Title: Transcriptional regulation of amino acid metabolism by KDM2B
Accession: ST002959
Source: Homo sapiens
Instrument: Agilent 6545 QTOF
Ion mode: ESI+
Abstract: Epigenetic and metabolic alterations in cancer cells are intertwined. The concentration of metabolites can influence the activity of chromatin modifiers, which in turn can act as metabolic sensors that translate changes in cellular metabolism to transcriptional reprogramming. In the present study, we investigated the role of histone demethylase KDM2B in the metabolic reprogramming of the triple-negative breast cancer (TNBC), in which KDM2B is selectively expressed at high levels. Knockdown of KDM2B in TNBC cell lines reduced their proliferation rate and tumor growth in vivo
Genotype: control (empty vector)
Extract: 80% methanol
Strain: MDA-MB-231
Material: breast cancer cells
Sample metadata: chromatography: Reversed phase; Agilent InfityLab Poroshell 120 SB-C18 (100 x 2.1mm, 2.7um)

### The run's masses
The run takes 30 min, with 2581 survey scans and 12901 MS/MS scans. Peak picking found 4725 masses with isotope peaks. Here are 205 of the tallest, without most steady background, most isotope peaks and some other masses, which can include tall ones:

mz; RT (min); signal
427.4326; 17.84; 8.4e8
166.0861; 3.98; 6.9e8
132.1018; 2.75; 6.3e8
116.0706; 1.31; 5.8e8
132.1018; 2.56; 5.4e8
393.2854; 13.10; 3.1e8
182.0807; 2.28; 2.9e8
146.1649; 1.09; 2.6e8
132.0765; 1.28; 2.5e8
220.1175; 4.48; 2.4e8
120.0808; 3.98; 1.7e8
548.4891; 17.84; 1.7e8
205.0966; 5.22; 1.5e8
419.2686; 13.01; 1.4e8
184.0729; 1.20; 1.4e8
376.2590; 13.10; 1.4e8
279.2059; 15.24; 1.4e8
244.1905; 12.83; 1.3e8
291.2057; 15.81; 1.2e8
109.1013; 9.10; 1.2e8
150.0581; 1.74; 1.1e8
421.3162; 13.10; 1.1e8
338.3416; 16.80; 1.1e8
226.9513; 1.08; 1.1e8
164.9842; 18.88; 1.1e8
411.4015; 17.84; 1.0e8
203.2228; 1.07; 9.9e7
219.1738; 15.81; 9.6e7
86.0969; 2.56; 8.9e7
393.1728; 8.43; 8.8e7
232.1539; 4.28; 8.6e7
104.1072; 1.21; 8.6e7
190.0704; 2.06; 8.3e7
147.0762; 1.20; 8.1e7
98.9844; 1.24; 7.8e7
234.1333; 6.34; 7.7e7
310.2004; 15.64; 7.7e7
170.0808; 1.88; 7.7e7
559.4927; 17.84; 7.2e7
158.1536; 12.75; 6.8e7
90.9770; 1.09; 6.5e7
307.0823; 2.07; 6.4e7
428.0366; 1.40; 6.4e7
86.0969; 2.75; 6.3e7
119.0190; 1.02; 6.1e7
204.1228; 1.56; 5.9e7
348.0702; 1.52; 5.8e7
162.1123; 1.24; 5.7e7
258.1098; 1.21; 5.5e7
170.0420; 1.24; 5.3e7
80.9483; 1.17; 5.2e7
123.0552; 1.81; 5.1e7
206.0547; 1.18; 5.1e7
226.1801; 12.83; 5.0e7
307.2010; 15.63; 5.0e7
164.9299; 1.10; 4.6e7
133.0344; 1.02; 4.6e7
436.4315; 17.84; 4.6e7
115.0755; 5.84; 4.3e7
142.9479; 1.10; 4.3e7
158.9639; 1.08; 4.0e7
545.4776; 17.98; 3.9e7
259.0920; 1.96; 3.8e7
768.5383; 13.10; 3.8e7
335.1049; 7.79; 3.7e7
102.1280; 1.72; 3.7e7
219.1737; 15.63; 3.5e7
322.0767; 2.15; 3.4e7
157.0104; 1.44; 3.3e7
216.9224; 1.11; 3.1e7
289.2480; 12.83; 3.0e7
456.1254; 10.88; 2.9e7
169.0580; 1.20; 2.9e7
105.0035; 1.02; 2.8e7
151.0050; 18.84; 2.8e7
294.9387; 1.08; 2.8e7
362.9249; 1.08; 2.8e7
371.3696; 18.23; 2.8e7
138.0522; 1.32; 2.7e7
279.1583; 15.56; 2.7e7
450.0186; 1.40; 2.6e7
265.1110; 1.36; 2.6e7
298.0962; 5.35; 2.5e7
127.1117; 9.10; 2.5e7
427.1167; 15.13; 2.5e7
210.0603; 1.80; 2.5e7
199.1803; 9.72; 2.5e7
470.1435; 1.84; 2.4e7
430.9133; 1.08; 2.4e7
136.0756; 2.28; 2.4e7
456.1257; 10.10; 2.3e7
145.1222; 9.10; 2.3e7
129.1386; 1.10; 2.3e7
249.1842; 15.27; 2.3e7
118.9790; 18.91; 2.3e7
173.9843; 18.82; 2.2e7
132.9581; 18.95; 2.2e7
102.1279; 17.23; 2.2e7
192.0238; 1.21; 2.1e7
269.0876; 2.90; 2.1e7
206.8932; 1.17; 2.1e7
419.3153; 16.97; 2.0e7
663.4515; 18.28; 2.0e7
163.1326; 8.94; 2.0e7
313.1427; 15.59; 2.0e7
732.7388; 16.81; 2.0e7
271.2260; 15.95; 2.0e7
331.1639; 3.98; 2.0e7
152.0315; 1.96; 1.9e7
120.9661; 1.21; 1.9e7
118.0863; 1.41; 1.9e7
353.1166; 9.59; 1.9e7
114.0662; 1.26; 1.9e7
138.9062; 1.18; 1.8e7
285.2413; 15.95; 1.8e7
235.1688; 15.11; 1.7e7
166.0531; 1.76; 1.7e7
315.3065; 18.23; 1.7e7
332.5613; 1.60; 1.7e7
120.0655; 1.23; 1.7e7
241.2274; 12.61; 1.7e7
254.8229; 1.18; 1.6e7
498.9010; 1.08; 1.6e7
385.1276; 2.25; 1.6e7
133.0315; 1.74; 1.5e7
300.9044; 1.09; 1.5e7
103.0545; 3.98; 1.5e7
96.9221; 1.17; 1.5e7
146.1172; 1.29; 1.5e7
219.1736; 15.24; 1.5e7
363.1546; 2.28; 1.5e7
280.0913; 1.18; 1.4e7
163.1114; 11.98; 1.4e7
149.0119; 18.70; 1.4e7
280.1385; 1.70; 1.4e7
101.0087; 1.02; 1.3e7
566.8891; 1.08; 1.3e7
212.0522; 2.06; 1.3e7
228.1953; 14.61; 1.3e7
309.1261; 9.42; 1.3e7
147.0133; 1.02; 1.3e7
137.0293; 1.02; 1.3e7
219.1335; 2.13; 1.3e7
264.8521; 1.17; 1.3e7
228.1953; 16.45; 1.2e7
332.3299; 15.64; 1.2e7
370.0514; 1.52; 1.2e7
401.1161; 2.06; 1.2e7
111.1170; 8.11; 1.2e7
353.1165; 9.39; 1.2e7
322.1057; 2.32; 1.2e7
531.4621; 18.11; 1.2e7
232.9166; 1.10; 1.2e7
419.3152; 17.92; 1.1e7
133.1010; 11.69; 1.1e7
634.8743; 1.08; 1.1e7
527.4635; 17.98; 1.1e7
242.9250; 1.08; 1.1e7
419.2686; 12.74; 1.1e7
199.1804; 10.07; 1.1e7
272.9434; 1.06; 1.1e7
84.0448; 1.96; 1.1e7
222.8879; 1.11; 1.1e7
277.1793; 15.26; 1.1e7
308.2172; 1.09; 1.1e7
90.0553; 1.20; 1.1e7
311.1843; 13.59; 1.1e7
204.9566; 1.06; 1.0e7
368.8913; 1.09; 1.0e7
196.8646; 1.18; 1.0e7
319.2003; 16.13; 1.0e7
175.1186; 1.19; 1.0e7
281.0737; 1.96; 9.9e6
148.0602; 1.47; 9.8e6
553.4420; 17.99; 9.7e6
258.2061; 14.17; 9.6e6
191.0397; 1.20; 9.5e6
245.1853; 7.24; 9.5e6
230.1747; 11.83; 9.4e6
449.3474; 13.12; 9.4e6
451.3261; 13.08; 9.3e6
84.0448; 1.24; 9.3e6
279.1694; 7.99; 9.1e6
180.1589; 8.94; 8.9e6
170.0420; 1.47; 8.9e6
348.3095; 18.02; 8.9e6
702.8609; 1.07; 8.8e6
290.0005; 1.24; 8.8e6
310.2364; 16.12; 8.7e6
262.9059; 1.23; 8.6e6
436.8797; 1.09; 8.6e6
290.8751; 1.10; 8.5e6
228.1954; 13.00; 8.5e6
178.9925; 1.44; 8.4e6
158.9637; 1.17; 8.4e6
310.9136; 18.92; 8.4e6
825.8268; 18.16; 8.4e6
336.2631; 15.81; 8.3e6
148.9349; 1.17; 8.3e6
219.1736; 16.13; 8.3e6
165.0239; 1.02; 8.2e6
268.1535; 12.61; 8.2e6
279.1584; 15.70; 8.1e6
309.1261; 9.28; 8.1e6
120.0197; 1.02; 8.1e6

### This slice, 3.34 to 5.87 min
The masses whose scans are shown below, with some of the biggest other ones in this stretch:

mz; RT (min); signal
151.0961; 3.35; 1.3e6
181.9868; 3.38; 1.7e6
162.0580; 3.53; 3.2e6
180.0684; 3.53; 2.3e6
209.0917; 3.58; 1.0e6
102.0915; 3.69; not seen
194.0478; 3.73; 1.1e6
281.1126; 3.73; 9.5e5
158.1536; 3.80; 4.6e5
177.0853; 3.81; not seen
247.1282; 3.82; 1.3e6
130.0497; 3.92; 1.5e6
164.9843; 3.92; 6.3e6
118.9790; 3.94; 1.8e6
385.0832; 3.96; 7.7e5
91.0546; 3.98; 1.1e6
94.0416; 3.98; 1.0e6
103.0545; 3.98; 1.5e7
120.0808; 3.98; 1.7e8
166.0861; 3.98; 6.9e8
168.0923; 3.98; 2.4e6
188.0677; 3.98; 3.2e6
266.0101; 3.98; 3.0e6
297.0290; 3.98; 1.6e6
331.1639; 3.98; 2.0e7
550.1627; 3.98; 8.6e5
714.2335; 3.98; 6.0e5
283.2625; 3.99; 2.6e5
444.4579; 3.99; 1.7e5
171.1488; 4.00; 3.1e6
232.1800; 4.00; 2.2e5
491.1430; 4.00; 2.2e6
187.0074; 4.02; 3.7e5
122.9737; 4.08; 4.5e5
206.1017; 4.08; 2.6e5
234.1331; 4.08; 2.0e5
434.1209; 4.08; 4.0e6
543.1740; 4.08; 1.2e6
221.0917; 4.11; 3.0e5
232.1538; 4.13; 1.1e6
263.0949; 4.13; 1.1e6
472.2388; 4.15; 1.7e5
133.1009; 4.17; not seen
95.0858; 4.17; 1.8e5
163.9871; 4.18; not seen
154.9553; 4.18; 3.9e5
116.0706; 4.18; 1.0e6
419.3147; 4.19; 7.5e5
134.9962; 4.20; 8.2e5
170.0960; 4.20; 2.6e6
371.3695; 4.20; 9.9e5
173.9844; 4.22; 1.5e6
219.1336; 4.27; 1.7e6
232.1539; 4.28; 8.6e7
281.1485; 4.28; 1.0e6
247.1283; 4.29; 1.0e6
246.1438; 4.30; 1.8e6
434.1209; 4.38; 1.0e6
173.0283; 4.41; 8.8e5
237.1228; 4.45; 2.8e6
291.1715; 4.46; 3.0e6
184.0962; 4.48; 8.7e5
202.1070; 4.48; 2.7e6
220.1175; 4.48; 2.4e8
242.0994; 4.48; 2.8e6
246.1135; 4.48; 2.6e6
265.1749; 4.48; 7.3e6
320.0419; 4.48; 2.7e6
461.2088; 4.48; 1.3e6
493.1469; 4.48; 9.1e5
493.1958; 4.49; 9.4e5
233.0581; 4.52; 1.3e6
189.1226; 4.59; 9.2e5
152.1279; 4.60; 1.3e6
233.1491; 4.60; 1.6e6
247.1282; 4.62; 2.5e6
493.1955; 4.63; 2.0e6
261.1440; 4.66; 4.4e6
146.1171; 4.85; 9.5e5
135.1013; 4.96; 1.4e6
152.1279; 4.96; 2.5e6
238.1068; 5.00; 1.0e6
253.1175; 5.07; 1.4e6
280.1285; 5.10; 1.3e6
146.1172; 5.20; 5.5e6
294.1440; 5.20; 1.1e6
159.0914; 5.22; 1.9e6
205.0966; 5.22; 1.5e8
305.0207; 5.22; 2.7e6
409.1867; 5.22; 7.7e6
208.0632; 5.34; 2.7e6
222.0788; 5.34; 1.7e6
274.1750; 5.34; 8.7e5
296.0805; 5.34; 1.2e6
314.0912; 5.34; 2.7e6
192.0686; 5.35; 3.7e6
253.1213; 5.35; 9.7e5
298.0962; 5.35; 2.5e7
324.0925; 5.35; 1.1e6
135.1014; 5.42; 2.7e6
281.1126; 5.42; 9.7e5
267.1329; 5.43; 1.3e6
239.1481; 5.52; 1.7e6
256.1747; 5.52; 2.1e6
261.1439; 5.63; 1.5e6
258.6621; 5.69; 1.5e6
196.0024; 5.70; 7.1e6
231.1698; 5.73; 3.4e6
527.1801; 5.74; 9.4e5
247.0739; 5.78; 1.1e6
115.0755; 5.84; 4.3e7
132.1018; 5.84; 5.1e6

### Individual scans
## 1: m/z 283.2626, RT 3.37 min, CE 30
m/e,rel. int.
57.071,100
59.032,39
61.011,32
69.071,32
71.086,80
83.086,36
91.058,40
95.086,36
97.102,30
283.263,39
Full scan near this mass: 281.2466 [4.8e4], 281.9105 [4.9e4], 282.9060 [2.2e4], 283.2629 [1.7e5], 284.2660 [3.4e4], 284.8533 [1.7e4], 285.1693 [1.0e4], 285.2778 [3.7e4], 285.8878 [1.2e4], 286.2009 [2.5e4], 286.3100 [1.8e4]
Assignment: Composition C18H35O2+; not identified further. Estimated probability 0.99.
Annotated peaks: 283.263 C18H35O2+ (precursor); 97.102 C7H13+ loss of C11H22O2; 95.086 C7H11+ loss of C11H24O2; 83.086 C6H11+; 71.086 C5H11+; 69.071 C5H9+; 57.071 C4H9+

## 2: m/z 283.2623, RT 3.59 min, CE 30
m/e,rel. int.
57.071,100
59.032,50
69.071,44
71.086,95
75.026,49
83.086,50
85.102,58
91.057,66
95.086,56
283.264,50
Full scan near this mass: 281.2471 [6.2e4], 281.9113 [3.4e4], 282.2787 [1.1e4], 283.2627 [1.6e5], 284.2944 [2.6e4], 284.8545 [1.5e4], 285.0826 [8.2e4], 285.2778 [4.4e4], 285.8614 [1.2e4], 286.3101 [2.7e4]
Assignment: Composition C18H35O2+; not identified further. Estimated probability 0.99.
Annotated peaks: 283.264 C18H35O2+ (precursor); 95.086 C7H11+ loss of C11H24O2; 85.102 C6H13+ loss of C12H22O2; 83.086 C6H11+; 71.086 C5H11+; 69.071 C5H9+; 57.071 C4H9+

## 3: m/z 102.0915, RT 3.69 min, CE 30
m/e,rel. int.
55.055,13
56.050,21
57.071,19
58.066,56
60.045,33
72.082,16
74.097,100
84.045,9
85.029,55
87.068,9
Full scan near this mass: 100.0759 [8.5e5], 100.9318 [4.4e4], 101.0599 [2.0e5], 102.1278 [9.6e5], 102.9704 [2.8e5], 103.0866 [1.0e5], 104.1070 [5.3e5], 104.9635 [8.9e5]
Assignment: Composition C5H12NO+; not identified further. Estimated probability 0.93.
Annotated peaks: 74.097 C4H12N+ loss of CO; 72.082 C4H10N+ loss of CH2O; 60.045 C2H6NO+ loss of C3H6; 58.066 C3H8N+ loss of C2H4O; 57.071 C4H9+ loss of CH3NO; 56.050 C3H6N+ loss of C2H6O; 55.055 C4H7+ loss of CH5NO

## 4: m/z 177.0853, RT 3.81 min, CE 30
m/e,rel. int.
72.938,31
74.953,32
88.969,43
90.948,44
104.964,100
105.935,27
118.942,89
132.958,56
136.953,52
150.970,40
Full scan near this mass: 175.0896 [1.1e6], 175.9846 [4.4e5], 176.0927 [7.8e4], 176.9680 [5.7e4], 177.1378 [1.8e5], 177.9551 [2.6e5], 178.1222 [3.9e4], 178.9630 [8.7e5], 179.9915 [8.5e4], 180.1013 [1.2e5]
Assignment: Unassigned.

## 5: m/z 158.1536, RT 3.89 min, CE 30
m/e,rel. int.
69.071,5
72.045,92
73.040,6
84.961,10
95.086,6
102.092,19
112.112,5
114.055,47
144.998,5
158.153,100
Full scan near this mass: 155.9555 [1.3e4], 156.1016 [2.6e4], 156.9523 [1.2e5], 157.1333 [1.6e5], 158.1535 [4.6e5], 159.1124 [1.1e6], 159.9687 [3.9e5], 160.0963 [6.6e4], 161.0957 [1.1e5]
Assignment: C9H20NO+; most likely C9H19NO as [M+H]+. No structure assigned. Estimated probability 0.90.
Annotated peaks: 158.153 C9H20NO+ (precursor); 112.112 C7H14N+ loss of C2H6O; 102.092 C5H12NO+ loss of C4H8; 95.086 C7H11+; 72.045 C3H6NO+ loss of C6H14; 69.071 C5H9+ loss of C4H11NO

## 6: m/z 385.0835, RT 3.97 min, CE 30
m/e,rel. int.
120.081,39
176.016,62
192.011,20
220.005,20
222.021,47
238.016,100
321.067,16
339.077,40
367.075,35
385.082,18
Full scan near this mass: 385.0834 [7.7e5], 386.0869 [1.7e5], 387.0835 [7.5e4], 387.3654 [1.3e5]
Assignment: Losses from the precursor: H2O to 367.075. Low-mass fragments fit 120.081 C8H10N+. Commonly read as 120.081 (phenylalanine immonium), though other structures fit. Candidate ion formulas, none certain: C16H15F2N2O7+, score 0.24.

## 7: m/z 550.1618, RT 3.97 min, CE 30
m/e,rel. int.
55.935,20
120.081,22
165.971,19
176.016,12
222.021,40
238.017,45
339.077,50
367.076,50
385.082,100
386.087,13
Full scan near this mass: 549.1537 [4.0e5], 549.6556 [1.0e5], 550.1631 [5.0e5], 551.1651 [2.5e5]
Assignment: Low-mass fragments fit 120.081 C8H10N+. Commonly read as 120.081 (phenylalanine immonium), though other structures fit.

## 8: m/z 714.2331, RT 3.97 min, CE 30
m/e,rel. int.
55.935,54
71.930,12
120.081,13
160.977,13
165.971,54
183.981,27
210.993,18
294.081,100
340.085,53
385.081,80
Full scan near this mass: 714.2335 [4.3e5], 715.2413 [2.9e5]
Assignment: Low-mass fragments fit 120.081 C8H10N+.

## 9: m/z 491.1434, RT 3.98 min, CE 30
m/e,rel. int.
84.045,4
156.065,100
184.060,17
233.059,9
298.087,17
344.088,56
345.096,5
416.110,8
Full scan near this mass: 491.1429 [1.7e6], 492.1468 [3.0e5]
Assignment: Best ion formula, uncertain: C18H27N4O10S+. Estimated probability 0.50.
Annotated peaks: 344.088 C16H14N3O6+; 298.087 C12H16N3O4S+ loss of C6H11NO6; 184.060 C8H10NO4+; 156.065 C5H8N4O2+•; 84.045 C4H6NO+

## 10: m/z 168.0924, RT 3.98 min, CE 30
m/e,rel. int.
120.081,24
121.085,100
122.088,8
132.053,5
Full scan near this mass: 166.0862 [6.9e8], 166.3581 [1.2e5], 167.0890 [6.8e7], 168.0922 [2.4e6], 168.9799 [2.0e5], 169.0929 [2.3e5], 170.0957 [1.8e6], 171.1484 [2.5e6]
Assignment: Best ion formula, uncertain: C9H12NO2+. The selected precursor is its M+2 isotope peak.

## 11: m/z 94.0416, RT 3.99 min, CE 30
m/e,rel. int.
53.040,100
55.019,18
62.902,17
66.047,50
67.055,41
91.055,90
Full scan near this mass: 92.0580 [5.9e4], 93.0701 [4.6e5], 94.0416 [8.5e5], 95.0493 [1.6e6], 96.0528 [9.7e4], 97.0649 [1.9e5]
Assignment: Losses from the precursor: CO to 66.047.

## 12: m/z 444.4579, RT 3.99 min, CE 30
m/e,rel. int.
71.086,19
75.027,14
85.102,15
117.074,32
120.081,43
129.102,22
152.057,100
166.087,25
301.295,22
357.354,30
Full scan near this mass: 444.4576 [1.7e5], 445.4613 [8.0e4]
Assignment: Low-mass fragments fit 166.087 C9H12NO2+, 129.102 C6H13N2O+, 120.081 C8H10N+, 85.102 C6H13+, 71.086 C5H11+. Commonly read as 120.081 (phenylalanine immonium), though other structures fit.

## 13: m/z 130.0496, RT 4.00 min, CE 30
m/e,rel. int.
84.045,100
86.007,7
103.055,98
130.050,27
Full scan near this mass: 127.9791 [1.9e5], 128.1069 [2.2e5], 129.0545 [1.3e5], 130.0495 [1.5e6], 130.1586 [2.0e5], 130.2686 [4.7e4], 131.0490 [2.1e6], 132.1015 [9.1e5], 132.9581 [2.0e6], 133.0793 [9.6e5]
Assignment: C5H8NO3+; most likely C5H7NO3 as [M+H]+. No structure assigned. Estimated probability 0.86.
Annotated peaks: 130.050 C5H8NO3+ (precursor); 84.045 C4H6NO+ loss of CH2O2
Possible structures for C5H7NO3 [M+H]+ (probability): Pyroglutamic acid, O=C1CCC(C(=O)O)N1 0.31; 4-Oxoproline, O=C1CNC(C(=O)O)C1 0.09; 1-formylazetidine-2-carboxylic acid, O=CN1CCC1C(=O)O 0.04; none of these 0.56

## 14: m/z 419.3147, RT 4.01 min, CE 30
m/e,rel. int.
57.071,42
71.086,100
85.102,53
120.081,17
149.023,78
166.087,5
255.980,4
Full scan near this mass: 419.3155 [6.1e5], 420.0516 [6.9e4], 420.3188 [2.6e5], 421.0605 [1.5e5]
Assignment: Low-mass fragments fit 120.081 C8H10N+, 85.102 C6H13+, 71.086 C5H11+. Commonly read as 120.081 (phenylalanine immonium), though other structures fit.

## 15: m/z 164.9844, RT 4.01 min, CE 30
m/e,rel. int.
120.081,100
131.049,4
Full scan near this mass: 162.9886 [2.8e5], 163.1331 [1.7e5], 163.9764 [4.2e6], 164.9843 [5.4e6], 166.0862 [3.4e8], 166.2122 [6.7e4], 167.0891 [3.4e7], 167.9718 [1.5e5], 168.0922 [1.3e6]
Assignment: Likely inorganic or metal-containing ion. Estimated probability 0.80.

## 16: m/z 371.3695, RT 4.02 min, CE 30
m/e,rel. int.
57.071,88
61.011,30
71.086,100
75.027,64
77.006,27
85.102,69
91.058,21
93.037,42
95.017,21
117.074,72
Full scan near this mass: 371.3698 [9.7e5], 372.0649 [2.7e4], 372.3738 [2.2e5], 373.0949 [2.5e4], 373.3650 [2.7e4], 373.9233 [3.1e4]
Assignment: Low-mass fragments fit 85.102 C6H13+, 71.086 C5H11+.

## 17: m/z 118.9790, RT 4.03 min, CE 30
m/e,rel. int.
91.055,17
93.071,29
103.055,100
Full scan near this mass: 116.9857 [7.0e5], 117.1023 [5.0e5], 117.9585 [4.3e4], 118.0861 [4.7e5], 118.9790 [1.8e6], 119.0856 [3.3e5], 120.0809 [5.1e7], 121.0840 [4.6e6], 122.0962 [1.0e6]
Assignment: Likely inorganic or metal-containing ion. A better scan would help confirm this. Estimated probability 0.78.

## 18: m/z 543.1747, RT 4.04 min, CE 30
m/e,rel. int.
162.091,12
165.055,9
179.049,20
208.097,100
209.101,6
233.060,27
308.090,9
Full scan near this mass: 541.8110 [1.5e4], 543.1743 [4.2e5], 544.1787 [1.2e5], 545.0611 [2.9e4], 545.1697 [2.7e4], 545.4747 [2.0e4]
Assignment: C22H31N4O10S+; most likely C22H30N4O10S as [M+H]+. No structure assigned. Estimated probability 0.87. Likely class: Carboxylic acids and derivatives.
Annotated peaks: 308.090 C13H14N3O6+; 208.097 C11H14NO3+; 165.055 C9H9O3+; 162.091 C8H10N4+•
Possible structures for C22H30N4O10S [M+H]+ (probability): CC(NC(Cc1ccc(O)cc1)C(=O)O)C(=O)NC(CCC(=O)NC(CS)C(=O)NCC(=O)O)C(=O)O (in silico) 0.16; none of these 0.84

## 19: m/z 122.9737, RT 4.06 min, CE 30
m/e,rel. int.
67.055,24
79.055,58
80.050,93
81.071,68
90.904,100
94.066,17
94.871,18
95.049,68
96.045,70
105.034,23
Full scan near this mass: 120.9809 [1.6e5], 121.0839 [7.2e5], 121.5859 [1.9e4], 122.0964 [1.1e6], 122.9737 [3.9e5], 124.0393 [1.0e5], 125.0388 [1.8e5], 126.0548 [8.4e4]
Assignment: No annotation.

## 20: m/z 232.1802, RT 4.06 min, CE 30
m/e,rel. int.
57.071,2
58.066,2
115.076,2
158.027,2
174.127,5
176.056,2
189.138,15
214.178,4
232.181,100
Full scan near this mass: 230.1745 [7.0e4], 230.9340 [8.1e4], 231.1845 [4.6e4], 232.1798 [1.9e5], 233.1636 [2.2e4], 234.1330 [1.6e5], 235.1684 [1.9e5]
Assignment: Best ion formula, uncertain: C14H22N3+. A better scan would help confirm this.

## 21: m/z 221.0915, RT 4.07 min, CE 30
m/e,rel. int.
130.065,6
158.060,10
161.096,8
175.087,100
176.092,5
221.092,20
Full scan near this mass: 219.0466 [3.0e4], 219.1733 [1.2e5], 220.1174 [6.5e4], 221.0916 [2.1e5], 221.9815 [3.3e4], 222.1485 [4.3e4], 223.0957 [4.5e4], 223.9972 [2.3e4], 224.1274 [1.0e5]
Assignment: Tentatively Oxindolylalanine, NC(CC1C(=O)Nc2ccccc21)C(=O)O (C11H12N2O3, [M+H]+). Estimated probability 0.69.
Annotated peaks: 221.092 C11H13N2O3+ (precursor); 175.087 C10H11N2O+ loss of CH2O2; 158.060 C10H8NO+ loss of CH5NO2; 130.065 C9H8N+ loss of C2H5NO3
Possible structures for C11H12N2O3 [M+H]+ (probability): Oxindolylalanine, NC(CC1C(=O)Nc2ccccc21)C(=O)O 0.69; none of these 0.31

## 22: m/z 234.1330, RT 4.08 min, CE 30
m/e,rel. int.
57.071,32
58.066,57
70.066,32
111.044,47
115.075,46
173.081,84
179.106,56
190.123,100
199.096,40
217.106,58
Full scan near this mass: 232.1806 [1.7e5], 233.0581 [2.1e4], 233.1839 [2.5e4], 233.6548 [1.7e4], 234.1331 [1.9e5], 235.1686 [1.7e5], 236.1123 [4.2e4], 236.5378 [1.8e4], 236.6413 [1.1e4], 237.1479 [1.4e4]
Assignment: Composition C10H20NO5+; not identified further. Estimated probability 0.90.
Annotated peaks: 173.081 C8H13O4+ loss of C2H7NO; 115.075 C6H11O2+ loss of C4H9NO3; 111.044 C6H7O2+; 70.066 C4H8N+ loss of C6H12O5; 58.066 C3H8N+ loss of C7H12O5; 57.071 C4H9+ loss of C6H11NO5

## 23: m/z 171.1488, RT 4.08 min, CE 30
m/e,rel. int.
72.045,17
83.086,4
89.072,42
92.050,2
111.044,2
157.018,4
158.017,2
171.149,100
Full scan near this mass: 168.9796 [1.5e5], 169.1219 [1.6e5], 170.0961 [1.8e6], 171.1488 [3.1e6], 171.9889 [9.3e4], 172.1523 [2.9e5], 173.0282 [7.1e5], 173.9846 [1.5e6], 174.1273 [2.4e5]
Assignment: Tentatively 3-Cyclohexyl-1,1-dimethylurea, CN(C)C(=O)NC1CCCCC1 (C9H18N2O, [M+H]+). Estimated probability 0.64.
Annotated peaks: 171.149 C9H19N2O+ (precursor); 92.050 C6H6N+; 89.072 C3H9N2O+ loss of C6H10; 83.086 C6H11+ loss of C3H8N2O; 72.045 C3H6NO+ loss of C6H13N
Possible structures for C9H18N2O [M+H]+ (probability): 3-Cyclohexyl-1,1-dimethylurea, CN(C)C(=O)NC1CCCCC1 0.64; none of these 0.36

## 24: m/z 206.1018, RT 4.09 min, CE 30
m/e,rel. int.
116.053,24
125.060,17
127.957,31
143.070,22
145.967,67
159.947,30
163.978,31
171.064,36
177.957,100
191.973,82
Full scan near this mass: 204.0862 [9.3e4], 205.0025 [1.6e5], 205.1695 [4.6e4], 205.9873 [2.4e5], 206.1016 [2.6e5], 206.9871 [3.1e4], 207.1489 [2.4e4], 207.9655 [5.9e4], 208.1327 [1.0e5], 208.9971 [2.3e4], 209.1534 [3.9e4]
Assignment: C8H16NO5+; most likely C8H12O5 as [M+NH4]+. No structure assigned. Some main peaks are unassigned, so the spectrum may be mixed.

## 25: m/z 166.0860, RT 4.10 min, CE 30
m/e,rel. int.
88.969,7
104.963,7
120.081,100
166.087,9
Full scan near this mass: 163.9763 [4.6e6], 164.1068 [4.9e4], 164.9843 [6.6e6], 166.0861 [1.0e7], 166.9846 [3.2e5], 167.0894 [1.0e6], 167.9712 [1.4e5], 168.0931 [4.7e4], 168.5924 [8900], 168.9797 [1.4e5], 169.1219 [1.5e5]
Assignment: Likely Phenylalanine, NC(Cc1ccccc1)C(=O)O (C9H11NO2, [M+H]+). Estimated probability 0.82. Likely class: Carboxylic acids and derivatives. A better scan would help confirm this.
Annotated peaks: 166.087 C9H12NO2+ (precursor); 120.081 C8H10N+ phenylalanine immonium
Possible structures for C9H11NO2 [M+H]+ (probability): Phenylalanine, NC(Cc1ccccc1)C(=O)O 0.82; none of these 0.18

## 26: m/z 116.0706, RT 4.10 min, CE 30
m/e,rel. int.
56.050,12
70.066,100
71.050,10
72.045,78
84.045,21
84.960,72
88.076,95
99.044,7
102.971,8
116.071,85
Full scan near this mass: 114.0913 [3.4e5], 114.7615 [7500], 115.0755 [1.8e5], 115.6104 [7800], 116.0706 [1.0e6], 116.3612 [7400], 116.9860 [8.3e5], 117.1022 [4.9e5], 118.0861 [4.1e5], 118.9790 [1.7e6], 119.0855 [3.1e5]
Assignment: C5H10NO2+; most likely C5H9NO2 as [M+H]+. No structure assigned. Estimated probability 0.77.
Annotated peaks: 116.071 C5H10NO2+ (precursor); 99.044 C5H7O2+ loss of NH3; 88.076 C4H10NO+ loss of CO; 84.045 C4H6NO+ loss of CH4O; 72.045 C3H6NO+ loss of C2H4O; 71.050 C4H7O+ loss of CH3NO; 70.066 C4H8N+ loss of CH2O2; 56.050 C3H6N+ loss of C2H4O2

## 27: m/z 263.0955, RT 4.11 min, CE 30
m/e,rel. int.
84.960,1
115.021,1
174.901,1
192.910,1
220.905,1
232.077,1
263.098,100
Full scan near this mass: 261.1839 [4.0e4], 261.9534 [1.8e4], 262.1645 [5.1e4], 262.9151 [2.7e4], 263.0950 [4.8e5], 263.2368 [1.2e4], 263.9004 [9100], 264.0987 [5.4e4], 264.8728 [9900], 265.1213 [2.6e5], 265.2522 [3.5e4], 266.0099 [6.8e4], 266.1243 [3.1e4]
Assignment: Best ion formula, uncertain: C12H15N4OS+. A better scan would help confirm this.

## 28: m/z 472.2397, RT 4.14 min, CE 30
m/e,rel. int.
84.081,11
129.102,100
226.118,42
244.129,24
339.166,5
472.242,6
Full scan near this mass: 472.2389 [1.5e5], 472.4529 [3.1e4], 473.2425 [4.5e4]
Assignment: Tentatively CC(=O)NC(C)C(=O)NC(CC(=O)O)C(=O)NC(CCCCN)C(=O)N1CCCC1C(=O)O or a related isomer (C20H33N5O8, [M+H]+). Estimated probability 0.54. Likely class: Carboxylic acids and derivatives.
Annotated peaks: 472.242 C20H34N5O8+ (precursor); 244.129 C10H18N3O4+; 129.102 C6H13N2O+; 84.081 C5H10N+

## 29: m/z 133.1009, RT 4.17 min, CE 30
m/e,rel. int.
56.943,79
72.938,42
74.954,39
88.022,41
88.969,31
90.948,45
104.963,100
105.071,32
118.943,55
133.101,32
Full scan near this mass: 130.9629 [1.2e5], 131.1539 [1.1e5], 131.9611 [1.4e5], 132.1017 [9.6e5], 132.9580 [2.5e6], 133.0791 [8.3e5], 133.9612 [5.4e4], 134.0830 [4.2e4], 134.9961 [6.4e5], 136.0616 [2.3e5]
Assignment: Likely inorganic or metal-containing ion. Estimated probability 0.80.

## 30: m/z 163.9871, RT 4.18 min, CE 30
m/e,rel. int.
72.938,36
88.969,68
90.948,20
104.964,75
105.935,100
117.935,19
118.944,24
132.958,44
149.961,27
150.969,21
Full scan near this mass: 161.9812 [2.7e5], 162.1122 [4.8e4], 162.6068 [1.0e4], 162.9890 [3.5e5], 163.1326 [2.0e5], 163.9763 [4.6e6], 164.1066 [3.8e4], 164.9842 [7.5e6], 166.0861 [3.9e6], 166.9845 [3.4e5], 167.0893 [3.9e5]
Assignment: Likely inorganic or metal-containing ion. Estimated probability 0.80.

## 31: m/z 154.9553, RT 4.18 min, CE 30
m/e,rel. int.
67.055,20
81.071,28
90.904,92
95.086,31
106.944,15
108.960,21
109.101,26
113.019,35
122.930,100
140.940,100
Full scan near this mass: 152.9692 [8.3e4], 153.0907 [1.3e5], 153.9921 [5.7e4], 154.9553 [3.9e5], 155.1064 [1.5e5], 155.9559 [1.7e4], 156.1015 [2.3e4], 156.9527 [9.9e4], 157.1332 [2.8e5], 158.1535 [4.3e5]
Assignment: Losses from the precursor: CH4O to 122.930.

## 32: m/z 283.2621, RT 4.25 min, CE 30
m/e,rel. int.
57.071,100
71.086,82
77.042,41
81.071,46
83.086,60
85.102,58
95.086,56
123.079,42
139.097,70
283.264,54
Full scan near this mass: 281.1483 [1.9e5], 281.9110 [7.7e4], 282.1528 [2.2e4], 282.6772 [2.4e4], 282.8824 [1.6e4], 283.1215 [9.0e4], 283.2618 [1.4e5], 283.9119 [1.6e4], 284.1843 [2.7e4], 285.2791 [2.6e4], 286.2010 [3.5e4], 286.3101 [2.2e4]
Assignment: Low-mass fragments fit 95.086 C7H11+, 85.102 C6H13+, 83.086 C6H11+, 81.071 C6H9+, 71.086 C5H11+. The spectrum may be mixed.

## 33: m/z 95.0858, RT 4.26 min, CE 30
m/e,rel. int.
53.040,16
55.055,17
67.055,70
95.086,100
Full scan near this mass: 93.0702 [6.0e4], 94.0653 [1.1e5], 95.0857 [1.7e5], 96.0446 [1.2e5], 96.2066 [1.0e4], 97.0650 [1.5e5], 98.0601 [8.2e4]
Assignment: Composition C7H11+; not identified further. Estimated probability 1.00.
Annotated peaks: 95.086 C7H11+ (precursor); 67.055 C5H7+ loss of C2H4; 55.055 C4H7+ loss of C3H4

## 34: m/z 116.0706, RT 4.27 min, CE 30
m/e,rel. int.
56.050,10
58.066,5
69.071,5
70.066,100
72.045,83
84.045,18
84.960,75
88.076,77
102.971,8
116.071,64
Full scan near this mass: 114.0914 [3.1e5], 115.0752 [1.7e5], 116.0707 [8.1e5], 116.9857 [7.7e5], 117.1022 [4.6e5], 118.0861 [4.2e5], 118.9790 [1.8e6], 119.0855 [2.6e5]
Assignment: Composition C5H10NO2+; not identified further. Possibly formed in the source. Estimated probability 1.00.
Annotated peaks: 116.071 C5H10NO2+ (precursor); 88.076 C4H10NO+ loss of CO; 84.045 C4H6NO+ loss of CH4O; 72.045 C3H6NO+ loss of C2H4O; 70.066 C4H8N+ loss of CH2O2; 58.066 C3H8N+ loss of C2H2O2; 56.050 C3H6N+ loss of C2H4O2

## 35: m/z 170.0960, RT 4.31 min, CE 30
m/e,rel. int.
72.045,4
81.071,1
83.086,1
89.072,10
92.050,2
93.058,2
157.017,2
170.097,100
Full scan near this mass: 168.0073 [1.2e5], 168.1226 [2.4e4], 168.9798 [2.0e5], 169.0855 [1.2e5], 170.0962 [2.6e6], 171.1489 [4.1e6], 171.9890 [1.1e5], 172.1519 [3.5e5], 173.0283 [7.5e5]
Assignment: Composition C12H12N+; not identified further.

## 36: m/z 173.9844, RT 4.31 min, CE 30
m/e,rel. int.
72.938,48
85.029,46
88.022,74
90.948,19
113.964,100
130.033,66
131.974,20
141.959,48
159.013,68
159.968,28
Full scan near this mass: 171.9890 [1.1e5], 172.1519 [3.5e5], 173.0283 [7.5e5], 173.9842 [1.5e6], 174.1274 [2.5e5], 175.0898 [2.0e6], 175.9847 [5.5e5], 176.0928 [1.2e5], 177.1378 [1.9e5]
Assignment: Likely inorganic or metal-containing ion. Estimated probability 0.80.

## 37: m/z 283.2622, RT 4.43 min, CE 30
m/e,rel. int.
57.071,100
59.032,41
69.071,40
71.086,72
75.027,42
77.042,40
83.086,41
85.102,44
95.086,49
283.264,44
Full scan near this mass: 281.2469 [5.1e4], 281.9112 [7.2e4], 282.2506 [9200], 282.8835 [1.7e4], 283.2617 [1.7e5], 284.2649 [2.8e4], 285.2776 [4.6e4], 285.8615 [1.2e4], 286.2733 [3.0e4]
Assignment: Composition C18H35O2+; not identified further. Estimated probability 1.00.
Annotated peaks: 283.264 C18H35O2+ (precursor); 95.086 C7H11+ loss of C11H24O2; 85.102 C6H13+ loss of C12H22O2; 83.086 C6H11+; 71.086 C5H11+; 69.071 C5H9+; 57.071 C4H9+
Possible structures for C18H36O3 [M+H-H2O]+ (probability): 9-hydroxy-octadecanoate, CCCCCCCCCC(O)CCCCCCCC(=O)O 0.14; none of these 0.86

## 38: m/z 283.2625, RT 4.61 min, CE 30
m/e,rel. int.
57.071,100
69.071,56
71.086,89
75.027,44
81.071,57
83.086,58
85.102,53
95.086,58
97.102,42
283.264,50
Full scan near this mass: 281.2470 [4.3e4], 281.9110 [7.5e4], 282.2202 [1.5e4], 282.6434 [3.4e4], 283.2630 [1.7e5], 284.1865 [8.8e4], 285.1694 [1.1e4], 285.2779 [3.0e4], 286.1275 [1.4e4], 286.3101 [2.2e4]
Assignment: Composition C18H35O2+; not identified further. Estimated probability 1.00. Likely class: Fatty Acyls.
Annotated peaks: 283.264 C18H35O2+ (precursor); 97.102 C7H13+ loss of C11H22O2; 95.086 C7H11+ loss of C11H24O2; 85.102 C6H13+ loss of C12H22O2; 83.086 C6H11+; 81.071 C6H9+; 71.086 C5H11+; 69.071 C5H9+; 57.071 C4H9+

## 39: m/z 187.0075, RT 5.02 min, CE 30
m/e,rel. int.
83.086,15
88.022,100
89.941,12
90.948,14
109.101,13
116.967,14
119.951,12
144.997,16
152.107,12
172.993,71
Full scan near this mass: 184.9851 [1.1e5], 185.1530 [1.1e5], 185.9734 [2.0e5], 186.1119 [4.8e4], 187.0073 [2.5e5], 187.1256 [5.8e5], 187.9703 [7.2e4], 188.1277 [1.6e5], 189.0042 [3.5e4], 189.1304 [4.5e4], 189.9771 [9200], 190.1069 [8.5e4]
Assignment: Unknown. The spectrum may be mixed.

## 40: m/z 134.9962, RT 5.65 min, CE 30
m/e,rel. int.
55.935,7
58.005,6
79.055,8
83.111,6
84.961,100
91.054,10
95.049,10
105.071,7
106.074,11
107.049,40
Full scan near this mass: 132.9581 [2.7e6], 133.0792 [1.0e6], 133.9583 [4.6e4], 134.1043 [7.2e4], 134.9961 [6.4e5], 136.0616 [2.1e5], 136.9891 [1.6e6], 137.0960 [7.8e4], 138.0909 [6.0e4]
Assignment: No confident match or formula.

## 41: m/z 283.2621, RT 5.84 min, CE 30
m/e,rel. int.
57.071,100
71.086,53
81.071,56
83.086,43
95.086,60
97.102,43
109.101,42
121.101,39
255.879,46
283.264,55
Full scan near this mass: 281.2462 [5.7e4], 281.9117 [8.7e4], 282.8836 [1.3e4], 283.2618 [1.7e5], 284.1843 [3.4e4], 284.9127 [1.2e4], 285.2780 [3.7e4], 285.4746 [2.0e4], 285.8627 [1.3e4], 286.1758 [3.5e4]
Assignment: Composition C18H35O2+; not identified further. Estimated probability 1.00. Likely class: Fatty Acyls.
Annotated peaks: 283.264 C18H35O2+ (precursor); 121.101 C9H13+; 109.101 C8H13+ loss of C10H22O2; 97.102 C7H13+ loss of C11H22O2; 95.086 C7H11+ loss of C11H24O2; 83.086 C6H11+; 81.071 C6H9+; 71.086 C5H11+; 57.071 C4H9+

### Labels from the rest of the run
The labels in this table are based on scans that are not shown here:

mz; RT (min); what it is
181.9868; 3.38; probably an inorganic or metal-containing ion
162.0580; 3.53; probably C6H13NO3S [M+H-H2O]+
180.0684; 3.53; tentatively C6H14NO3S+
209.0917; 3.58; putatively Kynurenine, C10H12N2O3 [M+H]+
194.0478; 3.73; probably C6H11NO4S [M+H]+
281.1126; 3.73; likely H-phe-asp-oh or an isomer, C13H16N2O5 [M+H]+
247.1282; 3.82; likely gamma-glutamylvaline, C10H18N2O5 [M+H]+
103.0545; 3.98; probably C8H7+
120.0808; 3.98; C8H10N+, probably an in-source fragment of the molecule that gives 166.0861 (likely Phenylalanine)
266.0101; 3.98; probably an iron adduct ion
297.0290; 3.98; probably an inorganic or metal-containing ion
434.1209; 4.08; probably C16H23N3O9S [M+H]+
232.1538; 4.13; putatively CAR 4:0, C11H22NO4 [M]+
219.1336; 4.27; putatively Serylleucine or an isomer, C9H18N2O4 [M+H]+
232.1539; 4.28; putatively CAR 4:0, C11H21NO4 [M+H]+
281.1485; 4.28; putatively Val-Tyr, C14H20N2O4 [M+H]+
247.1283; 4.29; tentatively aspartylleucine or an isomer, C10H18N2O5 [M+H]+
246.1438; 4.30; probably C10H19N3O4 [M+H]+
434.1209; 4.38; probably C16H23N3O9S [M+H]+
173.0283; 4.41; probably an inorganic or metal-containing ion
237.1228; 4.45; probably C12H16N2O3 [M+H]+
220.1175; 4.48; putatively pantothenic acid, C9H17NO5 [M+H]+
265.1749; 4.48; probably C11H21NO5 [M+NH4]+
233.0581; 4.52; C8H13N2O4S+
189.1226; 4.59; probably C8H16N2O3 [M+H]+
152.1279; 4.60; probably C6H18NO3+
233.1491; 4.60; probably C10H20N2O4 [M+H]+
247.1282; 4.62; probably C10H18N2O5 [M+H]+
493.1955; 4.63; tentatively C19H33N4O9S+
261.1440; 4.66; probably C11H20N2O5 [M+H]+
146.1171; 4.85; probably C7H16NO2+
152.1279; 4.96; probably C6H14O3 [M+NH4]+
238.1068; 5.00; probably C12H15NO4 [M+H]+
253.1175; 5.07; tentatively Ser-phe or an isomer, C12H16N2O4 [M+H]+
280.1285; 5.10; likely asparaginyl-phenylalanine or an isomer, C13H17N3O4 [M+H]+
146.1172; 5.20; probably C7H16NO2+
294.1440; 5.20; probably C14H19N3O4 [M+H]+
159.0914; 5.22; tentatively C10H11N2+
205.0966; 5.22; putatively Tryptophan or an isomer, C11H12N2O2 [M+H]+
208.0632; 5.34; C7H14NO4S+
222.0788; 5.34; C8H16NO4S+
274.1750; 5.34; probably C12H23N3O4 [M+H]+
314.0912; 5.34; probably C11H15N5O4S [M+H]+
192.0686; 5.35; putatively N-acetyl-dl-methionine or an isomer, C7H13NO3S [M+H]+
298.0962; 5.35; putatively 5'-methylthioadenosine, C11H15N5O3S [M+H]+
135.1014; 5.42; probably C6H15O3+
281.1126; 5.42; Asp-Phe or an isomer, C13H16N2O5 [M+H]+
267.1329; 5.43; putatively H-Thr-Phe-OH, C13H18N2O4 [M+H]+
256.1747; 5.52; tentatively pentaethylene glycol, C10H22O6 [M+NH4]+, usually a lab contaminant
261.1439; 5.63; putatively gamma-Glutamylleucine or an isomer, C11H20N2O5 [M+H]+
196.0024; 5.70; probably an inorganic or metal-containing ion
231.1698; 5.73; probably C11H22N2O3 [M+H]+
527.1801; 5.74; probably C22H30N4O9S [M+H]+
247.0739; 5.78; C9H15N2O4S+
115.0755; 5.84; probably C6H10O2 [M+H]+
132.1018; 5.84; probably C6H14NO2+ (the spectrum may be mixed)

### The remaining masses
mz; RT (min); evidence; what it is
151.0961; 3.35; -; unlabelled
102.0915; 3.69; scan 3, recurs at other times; C5H12NO+ (not in the survey scan, so doubtful) (perhaps background, or a peak's tail)
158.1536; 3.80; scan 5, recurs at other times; probably C9H19NO [M+H]+ (perhaps background, or a peak's tail)
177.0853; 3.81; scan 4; unlabelled
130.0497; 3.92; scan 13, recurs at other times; probably C5H7NO3 [M+H]+ (perhaps background, or a peak's tail)
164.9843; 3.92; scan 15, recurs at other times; probably an inorganic or metal-containing ion (perhaps background, or a peak's tail)
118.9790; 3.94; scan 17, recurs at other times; probably an inorganic or metal-containing ion (perhaps background, or a peak's tail)
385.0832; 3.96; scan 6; unlabelled
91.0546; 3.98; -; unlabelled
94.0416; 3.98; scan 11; unlabelled
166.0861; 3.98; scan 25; likely Phenylalanine, C9H11NO2 [M+H]+
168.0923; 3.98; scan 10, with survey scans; probably an isotope peak of 166.0861
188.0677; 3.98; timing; probably [M+Na]+ of the molecule that gives 166.0861 (likely Phenylalanine)
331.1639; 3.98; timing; probably [2M+H]+ of the molecule that gives 166.0861 (likely Phenylalanine)
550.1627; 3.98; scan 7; unlabelled
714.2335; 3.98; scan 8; unlabelled
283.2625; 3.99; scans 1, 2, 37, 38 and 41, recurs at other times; C18H35O2+ (perhaps background, or a peak's tail)
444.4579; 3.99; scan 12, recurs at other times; unlabelled (perhaps background, or a peak's tail)
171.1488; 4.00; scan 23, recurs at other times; tentatively 3-Cyclohexyl-1,1-dimethylurea, C9H18N2O [M+H]+ (perhaps background, or a peak's tail)
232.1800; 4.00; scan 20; tentatively C14H22N3+
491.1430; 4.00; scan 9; tentatively C18H27N4O10S+
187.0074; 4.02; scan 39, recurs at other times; unlabelled (perhaps background, or a peak's tail)
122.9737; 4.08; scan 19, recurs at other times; unlabelled (perhaps background, or a peak's tail)
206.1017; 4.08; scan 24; probably C8H12O5 [M+NH4]+ (the spectrum may be mixed)
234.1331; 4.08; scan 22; C10H20NO5+
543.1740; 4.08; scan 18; probably C22H30N4O10S [M+H]+
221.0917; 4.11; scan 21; tentatively Oxindolylalanine, C11H12N2O3 [M+H]+
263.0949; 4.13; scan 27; tentatively C12H15N4OS+
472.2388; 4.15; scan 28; tentatively CC(=O)NC(C)C(=O)NC(CC(=O)O)C(=O)NC(CCCCN)C(=O)N1CCCC1C(=O)O or an isomer, C20H33N5O8 [M+H]+
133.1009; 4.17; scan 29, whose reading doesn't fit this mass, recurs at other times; unlabelled (perhaps background, or a peak's tail)
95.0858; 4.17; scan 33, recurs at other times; C7H11+ (perhaps background, or a peak's tail)
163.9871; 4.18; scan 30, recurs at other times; probably an inorganic or metal-containing ion (not in the survey scan, so doubtful) (perhaps background, or a peak's tail)
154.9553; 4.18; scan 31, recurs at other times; unlabelled (perhaps background, or a peak's tail)
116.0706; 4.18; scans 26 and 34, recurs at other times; probably C5H9NO2 [M+H]+ (perhaps background, or a peak's tail)
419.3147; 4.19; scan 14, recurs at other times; unlabelled (perhaps background, or a peak's tail)
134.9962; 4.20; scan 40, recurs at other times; unlabelled (perhaps background, or a peak's tail)
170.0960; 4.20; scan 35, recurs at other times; probably C12H12N+ (perhaps background, or a peak's tail)
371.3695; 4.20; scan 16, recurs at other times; unlabelled (perhaps background, or a peak's tail)
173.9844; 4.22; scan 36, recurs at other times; probably an inorganic or metal-containing ion (perhaps background, or a peak's tail)
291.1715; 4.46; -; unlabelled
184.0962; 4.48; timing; probably [M+H-2H2O]+ of the molecule that gives 220.1175 (putatively pantothenic acid)
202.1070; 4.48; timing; probably [M+H-H2O]+ of the molecule that gives 220.1175 (putatively pantothenic acid)
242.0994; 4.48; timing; probably [M+Na]+ of the molecule that gives 220.1175 (putatively pantothenic acid)
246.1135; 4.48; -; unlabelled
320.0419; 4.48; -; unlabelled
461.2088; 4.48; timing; probably [2M+Na]+ of the molecule that gives 220.1175 (putatively pantothenic acid)
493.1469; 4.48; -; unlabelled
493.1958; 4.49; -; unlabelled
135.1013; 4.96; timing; probably [M+H]+ of the molecule that gives 152.1279 (C6H14O3)
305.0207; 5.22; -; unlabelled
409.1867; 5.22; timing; probably [2M+H]+ of the molecule that gives 205.0966 (putatively Tryptophan or an isomer)
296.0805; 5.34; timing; probably [M+H-H2O]+ of the molecule that gives 314.0912 (C11H15N5O4S)
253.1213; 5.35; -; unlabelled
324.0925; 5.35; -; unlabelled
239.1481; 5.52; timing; probably [M+H]+ of the molecule that gives 256.1747 (tentatively pentaethylene glycol), usually a lab contaminant
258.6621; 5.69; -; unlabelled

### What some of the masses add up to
- At 3.98 min, 4 masses probably come from one molecule, likely Phenylalanine (C9H11NO2): 166.0861 [M+H]+, 188.0677 [M+Na]+, 331.1639 [2M+H]+ and 120.0808 fragment.
- At 4.48 min, 5 masses probably come from one molecule, putatively pantothenic acid (C9H17NO5): 220.1175 [M+H]+, 242.0994 [M+Na]+, 202.1070 [M+H-H2O]+, 184.0962 [M+H-2H2O]+ and 461.2088 [2M+Na]+.
- At 4.96 min, 2 masses probably come from one molecule, C6H14O3: 152.1279 [M+NH4]+ and 135.1013 [M+H]+.
- At 5.22 min, 2 masses probably come from one molecule, putatively Tryptophan or an isomer (C11H12N2O2): 205.0966 [M+H]+ and 409.1867 [2M+H]+.
- At 5.34 min, 2 masses probably come from one molecule, C11H15N5O4S: 314.0912 [M+H]+ and 296.0805 [M+H-H2O]+.
- At 5.52 min, 2 masses probably come from one molecule, tentatively pentaethylene glycol (C10H22O6), usually a lab contaminant: 256.1747 [M+NH4]+ and 239.1481 [M+H]+.